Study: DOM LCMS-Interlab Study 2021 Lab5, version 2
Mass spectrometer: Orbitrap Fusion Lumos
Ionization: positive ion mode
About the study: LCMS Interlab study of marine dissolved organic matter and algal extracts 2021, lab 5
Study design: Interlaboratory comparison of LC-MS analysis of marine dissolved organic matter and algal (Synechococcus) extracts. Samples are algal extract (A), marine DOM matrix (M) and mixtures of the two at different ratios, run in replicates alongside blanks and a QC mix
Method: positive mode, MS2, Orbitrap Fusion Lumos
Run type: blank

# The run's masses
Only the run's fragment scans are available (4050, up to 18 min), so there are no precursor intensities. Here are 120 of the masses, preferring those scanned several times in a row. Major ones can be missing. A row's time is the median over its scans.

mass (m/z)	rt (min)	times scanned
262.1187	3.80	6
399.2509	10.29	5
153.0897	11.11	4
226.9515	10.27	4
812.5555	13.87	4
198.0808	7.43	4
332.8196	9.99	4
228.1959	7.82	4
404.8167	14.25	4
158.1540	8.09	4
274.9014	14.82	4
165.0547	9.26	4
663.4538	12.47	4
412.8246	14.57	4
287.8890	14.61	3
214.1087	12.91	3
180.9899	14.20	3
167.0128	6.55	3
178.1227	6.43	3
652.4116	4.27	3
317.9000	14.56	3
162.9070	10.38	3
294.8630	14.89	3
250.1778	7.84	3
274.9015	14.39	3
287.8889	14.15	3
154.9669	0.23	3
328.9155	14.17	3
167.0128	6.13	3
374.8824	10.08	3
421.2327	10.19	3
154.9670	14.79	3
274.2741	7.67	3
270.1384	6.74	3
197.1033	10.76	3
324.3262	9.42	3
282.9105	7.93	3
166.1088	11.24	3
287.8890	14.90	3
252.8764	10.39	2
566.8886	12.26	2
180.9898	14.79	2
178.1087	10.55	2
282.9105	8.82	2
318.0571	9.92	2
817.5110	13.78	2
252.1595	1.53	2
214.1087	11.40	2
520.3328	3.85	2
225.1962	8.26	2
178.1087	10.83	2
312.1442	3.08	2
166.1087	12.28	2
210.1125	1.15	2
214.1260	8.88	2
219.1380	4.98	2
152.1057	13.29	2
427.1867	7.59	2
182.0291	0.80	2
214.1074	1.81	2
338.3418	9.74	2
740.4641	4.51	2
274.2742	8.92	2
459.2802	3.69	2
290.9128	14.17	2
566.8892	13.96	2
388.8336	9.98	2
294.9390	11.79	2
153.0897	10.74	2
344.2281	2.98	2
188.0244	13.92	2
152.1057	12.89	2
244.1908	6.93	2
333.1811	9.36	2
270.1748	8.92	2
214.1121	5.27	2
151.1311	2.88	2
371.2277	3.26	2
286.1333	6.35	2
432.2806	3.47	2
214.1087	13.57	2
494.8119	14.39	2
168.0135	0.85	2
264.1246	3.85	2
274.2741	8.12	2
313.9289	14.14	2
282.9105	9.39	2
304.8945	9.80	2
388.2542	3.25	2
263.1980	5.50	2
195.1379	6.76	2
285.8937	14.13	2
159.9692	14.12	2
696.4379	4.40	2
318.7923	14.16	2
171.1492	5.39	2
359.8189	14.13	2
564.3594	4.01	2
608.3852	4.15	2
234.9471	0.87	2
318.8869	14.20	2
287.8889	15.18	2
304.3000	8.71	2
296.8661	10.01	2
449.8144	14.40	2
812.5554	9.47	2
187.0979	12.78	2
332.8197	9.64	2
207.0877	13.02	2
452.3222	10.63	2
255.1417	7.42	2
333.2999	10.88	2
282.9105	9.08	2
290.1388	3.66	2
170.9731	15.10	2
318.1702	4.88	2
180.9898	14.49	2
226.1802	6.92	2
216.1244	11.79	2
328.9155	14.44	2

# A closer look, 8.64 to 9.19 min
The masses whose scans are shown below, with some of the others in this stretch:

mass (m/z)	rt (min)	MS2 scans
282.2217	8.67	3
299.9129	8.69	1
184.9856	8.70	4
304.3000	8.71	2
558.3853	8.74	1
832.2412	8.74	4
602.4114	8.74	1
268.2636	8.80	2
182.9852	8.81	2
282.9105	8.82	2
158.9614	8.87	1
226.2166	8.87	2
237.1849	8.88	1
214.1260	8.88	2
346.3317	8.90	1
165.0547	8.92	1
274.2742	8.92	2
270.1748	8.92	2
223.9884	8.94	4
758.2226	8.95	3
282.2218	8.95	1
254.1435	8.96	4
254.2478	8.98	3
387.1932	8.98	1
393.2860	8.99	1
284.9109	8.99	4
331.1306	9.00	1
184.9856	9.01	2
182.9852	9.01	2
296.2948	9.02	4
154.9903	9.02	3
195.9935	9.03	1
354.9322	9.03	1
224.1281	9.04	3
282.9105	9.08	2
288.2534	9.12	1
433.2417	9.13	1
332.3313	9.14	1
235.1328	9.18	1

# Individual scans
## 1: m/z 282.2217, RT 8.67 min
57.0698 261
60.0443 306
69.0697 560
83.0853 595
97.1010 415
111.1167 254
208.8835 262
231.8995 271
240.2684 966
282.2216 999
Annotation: Ion formula probably C20H28N+. The call may need more than this one scan. Confidence 0.76.
Chance of each structure for C20H27N [M+H]+: DBDPA, CC(C)(C)c1ccc(Nc2ccc(C(C)(C)C)cc2)cc1 (7%); N-phenyl-4-(2,4,4-trimethylpentan-2-yl)aniline, CC(C)(C)CC(C)(C)c1ccc(Nc2ccccc2)cc1 (4%); other (89%)

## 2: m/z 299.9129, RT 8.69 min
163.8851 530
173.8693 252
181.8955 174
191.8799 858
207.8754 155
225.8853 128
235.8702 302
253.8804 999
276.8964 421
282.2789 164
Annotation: Likely inorganic or metal-containing ion. Confidence 0.80.

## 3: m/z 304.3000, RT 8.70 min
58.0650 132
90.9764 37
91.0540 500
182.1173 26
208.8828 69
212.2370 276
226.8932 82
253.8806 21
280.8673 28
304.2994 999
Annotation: Benzododecinium, CCCCCCCCCCCC[N+](C)(C)Cc1ccccc1 or a close isomer (C21H38N, [M]+). Confidence 0.92. Likely class: Benzene and substituted derivatives. This scan alone may not settle the call.

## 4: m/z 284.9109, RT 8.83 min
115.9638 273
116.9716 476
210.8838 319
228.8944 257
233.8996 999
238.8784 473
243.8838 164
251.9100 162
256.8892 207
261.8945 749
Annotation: Likely inorganic or metal-containing ion. Confidence 0.80.

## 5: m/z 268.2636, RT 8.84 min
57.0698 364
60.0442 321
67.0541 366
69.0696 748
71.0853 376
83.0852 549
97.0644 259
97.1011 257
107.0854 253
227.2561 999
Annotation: Ion formula probably C17H34NO+. Confidence 0.81.

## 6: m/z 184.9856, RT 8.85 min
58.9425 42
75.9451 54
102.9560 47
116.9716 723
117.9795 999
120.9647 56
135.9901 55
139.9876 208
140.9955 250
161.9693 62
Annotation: Likely inorganic or metal-containing ion. Confidence 0.80.

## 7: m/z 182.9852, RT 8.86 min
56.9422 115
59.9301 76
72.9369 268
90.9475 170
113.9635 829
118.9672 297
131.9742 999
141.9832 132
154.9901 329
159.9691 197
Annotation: Likely inorganic or metal-containing ion. Confidence 0.80.

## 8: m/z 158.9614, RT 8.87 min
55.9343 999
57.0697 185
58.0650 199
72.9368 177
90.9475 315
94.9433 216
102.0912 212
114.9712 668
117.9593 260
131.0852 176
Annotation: Likely salt cluster ion. Confidence 0.80.

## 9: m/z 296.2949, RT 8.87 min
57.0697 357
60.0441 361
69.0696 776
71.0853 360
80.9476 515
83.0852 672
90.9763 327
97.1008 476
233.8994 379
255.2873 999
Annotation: C19H38NO+; most likely C19H37NO as [M+H]+. No structure assigned. Some main peaks are unassigned, so the spectrum may be mixed.

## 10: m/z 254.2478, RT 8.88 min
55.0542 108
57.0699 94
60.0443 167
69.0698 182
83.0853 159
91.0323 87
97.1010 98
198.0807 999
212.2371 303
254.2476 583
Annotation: Neutral losses: C2H2O to 212.2371. Ion formula C16H32NO+; adduct and structure open. May be an in-source fragment.

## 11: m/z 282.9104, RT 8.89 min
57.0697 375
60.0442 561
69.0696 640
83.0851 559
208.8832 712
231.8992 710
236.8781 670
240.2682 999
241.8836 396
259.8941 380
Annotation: Small ions: 69.0696 C5H9+, 60.0442 C2H6NO+, 57.0697 C4H9+.

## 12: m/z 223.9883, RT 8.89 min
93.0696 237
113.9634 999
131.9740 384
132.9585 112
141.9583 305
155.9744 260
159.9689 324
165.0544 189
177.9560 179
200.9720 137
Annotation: Likely inorganic or metal-containing ion. Confidence 0.80.

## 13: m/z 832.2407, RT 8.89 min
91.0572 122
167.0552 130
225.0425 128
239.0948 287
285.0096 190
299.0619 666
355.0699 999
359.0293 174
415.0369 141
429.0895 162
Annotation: Likely siloxane background ion. Confidence 0.95.

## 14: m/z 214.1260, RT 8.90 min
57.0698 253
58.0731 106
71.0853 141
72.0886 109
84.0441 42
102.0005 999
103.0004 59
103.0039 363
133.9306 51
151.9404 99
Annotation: Tentatively Octhilinone, CCCCCCCCn1sccc1=O or a related isomer (C11H19NOS, [M+H]+). This scan alone may not settle the call. Confidence 0.58.
Chance of each structure for C11H19NOS [M+H]+: Octhilinone, CCCCCCCCn1sccc1=O (22%); 2-octoxy-1,3-thiazole, CCCCCCCCOc1nccs1 (3%); other (75%)

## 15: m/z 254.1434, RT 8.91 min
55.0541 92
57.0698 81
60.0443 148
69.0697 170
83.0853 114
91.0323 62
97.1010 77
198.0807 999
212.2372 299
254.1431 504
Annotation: Neutral losses: C4H8 to 198.0807. Likely Irgarol, CSc1nc(NC2CC2)nc(NC(C)(C)C)n1 (C11H19N5S, [M+H]+). Confidence 0.75. Likely class: Triazines.
Chance of each structure for C11H19N5S [M+H]+: Irgarol, CSc1nc(NC2CC2)nc(NC(C)(C)C)n1 (75%); other (25%)

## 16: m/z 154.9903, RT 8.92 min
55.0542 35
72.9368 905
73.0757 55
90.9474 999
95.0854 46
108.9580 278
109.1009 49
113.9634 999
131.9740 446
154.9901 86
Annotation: Likely inorganic or metal-containing ion. Confidence 0.80.

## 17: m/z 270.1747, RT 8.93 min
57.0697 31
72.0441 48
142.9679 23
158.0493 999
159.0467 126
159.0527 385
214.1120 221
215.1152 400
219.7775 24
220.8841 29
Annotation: Neutral losses: C4H8 to 214.1120. C12H24N5S+; most likely C12H23N5S as [M+H]+. No structure assigned. Confidence 0.92. Likely class: Triazines. This scan alone may not settle the call.
Chance of each structure for C12H23N5S [M+H]+: CSc1nc(NC(C)(C)C)nc(NC(C)(C)C)n1 (41%); other (59%)

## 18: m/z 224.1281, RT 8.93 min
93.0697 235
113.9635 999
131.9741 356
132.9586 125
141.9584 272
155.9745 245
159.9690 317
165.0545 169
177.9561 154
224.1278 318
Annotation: Neutral losses: C3H9N to 165.0545. Ion formula probably C12H18NO3+. This scan alone may not settle the call. Some main peaks are unassigned, so the spectrum may be mixed.

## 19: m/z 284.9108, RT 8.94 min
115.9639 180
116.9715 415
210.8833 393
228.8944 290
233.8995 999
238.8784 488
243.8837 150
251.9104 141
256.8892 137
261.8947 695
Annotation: Likely inorganic or metal-containing ion. Confidence 0.80.

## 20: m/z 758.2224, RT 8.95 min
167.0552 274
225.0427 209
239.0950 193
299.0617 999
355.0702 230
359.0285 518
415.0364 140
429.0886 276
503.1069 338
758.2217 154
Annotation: Unknown.

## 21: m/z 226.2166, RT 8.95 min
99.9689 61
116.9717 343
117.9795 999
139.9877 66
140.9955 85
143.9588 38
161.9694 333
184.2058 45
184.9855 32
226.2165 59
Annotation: Ion formula probably C14H28NO+. May be an in-source fragment. Some main peaks are unassigned, so the spectrum may be mixed.

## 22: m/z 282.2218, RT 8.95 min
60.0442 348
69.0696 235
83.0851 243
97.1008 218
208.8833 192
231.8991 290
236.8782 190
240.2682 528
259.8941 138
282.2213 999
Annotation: Ion formula probably C20H28N+. The call may need more than this one scan.

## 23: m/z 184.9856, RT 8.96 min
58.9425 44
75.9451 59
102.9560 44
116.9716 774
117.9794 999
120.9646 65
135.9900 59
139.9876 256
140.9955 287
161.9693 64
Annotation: Likely inorganic or metal-containing ion. Confidence 0.80.

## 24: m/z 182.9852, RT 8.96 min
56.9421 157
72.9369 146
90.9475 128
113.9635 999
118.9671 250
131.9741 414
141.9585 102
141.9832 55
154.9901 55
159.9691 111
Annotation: Likely inorganic or metal-containing ion. Confidence 0.80.

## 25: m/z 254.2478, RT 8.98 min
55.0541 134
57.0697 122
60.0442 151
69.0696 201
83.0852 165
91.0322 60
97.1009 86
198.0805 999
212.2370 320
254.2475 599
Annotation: Neutral losses: C2H2O to 212.2370. Ion formula C16H32NO+; adduct and structure open. Confidence 0.99.

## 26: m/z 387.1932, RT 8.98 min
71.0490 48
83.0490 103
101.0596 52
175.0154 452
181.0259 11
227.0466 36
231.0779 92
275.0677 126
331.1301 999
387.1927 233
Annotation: Neutral losses: C4H8 to 331.1301. Small ions: 101.0596 C5H9O2+, 83.0490 C5H7O+. Ranked ion formulas (unconfirmed): C19H32O6P+ 0.60; C24H28NaO3+ 0.10.

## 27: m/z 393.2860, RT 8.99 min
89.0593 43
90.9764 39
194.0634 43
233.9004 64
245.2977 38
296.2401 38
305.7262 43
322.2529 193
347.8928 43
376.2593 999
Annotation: Neutral losses: NH3 to 376.2593. Ion formula probably C21H37N4O3+. Confidence 0.64.

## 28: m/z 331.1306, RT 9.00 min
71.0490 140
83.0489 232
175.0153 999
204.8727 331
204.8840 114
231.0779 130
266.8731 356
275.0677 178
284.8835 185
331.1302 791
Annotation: Neutral losses: C4H8 to 275.0677. Ion formula probably C17H24KO4+. Another ion of the same compound would help confirm this. Confidence 0.56.

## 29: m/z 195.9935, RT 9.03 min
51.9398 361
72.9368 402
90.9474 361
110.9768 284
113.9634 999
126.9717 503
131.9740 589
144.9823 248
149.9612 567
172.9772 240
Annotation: Likely inorganic or metal-containing ion. Confidence 0.80.

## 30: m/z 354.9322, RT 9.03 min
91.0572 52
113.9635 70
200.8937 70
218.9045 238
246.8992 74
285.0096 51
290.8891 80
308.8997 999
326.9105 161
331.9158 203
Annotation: Likely inorganic or metal-containing ion. Confidence 0.80.

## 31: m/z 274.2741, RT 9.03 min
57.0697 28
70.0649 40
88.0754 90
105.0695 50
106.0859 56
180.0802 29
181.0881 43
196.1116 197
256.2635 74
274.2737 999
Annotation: Neutral losses: H2O to 256.2635. Ion formula C16H36NO2+; adduct and structure open.

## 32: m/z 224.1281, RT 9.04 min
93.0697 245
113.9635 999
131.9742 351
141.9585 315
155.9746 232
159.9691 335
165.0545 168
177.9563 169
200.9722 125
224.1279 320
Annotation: Neutral losses: C3H9N to 165.0545. Ion formula probably C12H18NO3+. This scan alone may not settle the call. Some main peaks are unassigned, so the spectrum may be mixed.

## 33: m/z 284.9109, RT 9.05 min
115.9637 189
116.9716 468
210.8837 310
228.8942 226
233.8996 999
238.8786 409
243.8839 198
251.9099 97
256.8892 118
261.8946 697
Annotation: Likely inorganic or metal-containing ion. Confidence 0.80.

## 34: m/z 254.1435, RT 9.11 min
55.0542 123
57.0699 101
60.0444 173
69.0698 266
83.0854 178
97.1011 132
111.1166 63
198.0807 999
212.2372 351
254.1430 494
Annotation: Neutral losses: C4H8 to 198.0807. Likely Irgarol, CSc1nc(NC2CC2)nc(NC(C)(C)C)n1 (C11H19N5S, [M+H]+). Confidence 0.75. Likely class: Triazines.
Chance of each structure for C11H19N5S [M+H]+: Irgarol, CSc1nc(NC2CC2)nc(NC(C)(C)C)n1 (75%); other (25%)

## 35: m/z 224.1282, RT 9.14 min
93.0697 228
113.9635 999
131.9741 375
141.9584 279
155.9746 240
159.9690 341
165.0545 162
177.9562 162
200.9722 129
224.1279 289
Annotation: Neutral losses: C3H9N to 165.0545. Ion formula probably C12H18NO3+. This scan alone may not settle the call. Some main peaks are unassigned, so the spectrum may be mixed.

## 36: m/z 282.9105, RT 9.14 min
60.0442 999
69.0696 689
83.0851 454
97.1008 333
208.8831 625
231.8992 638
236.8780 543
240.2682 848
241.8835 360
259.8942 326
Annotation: Small ions: 69.0696 C5H9+, 60.0442 C2H6NO+.

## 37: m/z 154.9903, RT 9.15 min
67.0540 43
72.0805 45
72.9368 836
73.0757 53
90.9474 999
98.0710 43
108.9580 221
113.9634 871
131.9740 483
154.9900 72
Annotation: Likely inorganic or metal-containing ion. Confidence 0.80.

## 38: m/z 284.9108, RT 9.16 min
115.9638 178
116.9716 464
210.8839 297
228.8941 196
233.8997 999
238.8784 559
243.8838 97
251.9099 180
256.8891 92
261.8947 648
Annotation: Likely inorganic or metal-containing ion. Confidence 0.80.

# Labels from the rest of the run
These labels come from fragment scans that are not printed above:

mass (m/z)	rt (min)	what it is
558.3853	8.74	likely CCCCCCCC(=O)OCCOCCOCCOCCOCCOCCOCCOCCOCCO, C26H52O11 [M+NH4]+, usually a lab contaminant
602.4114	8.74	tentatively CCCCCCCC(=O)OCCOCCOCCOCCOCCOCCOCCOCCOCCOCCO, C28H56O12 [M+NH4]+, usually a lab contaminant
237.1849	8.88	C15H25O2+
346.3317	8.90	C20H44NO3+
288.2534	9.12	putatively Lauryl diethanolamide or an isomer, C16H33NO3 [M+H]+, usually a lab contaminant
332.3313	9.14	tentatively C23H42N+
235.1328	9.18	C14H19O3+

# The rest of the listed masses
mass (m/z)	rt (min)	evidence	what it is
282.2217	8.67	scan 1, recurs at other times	tentatively C20H28N+ (perhaps background, or a peak's tail)
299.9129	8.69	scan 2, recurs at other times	probably an inorganic or metal-containing ion (perhaps background, or a peak's tail)
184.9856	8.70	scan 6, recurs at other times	probably an inorganic or metal-containing ion (perhaps background, or a peak's tail)
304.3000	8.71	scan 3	likely Benzododecinium or an isomer, C21H38N [M]+, usually a lab contaminant
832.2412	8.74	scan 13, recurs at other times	probably a siloxane background ion (perhaps background, or a peak's tail)
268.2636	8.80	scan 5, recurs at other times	tentatively C17H34NO+ (perhaps background, or a peak's tail)
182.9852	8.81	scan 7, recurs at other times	probably an inorganic or metal-containing ion (perhaps background, or a peak's tail)
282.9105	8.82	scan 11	not assigned
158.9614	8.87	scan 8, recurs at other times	probably a salt cluster ion (perhaps background, or a peak's tail)
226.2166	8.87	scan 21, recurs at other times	tentatively C14H28NO+ (the spectrum may be mixed) (perhaps background, or a peak's tail)
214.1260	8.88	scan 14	tentatively Octhilinone or an isomer, C11H19NOS [M+H]+, usually a lab contaminant
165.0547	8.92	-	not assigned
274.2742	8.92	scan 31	probably C16H36NO2+
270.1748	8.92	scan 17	probably C12H23N5S [M+H]+
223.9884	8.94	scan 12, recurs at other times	probably an inorganic or metal-containing ion (perhaps background, or a peak's tail)
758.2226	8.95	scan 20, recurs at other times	not assigned (perhaps background, or a peak's tail)
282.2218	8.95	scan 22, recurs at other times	tentatively C20H28N+ (perhaps background, or a peak's tail)
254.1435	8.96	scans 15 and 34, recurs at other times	likely Irgarol, C11H19N5S [M+H]+ (perhaps background, or a peak's tail)
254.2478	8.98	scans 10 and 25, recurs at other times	probably C16H32NO+ (perhaps background, or a peak's tail)
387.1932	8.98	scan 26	not assigned
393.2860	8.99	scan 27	tentatively C21H37N4O3+
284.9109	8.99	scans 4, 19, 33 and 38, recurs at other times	probably an inorganic or metal-containing ion (perhaps background, or a peak's tail)
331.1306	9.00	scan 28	tentatively C17H24KO4+
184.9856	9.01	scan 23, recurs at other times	probably an inorganic or metal-containing ion (perhaps background, or a peak's tail)
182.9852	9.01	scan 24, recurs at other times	probably an inorganic or metal-containing ion (perhaps background, or a peak's tail)
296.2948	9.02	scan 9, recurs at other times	probably C19H37NO [M+H]+ (the spectrum may be mixed) (perhaps background, or a peak's tail)
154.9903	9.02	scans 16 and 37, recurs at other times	probably an inorganic or metal-containing ion (perhaps background, or a peak's tail)
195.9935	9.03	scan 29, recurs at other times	probably an inorganic or metal-containing ion (perhaps background, or a peak's tail)
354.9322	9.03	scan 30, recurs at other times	probably an inorganic or metal-containing ion (perhaps background, or a peak's tail)
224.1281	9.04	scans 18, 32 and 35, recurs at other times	tentatively C12H18NO3+ (the spectrum may be mixed) (perhaps background, or a peak's tail)
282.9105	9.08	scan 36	not assigned
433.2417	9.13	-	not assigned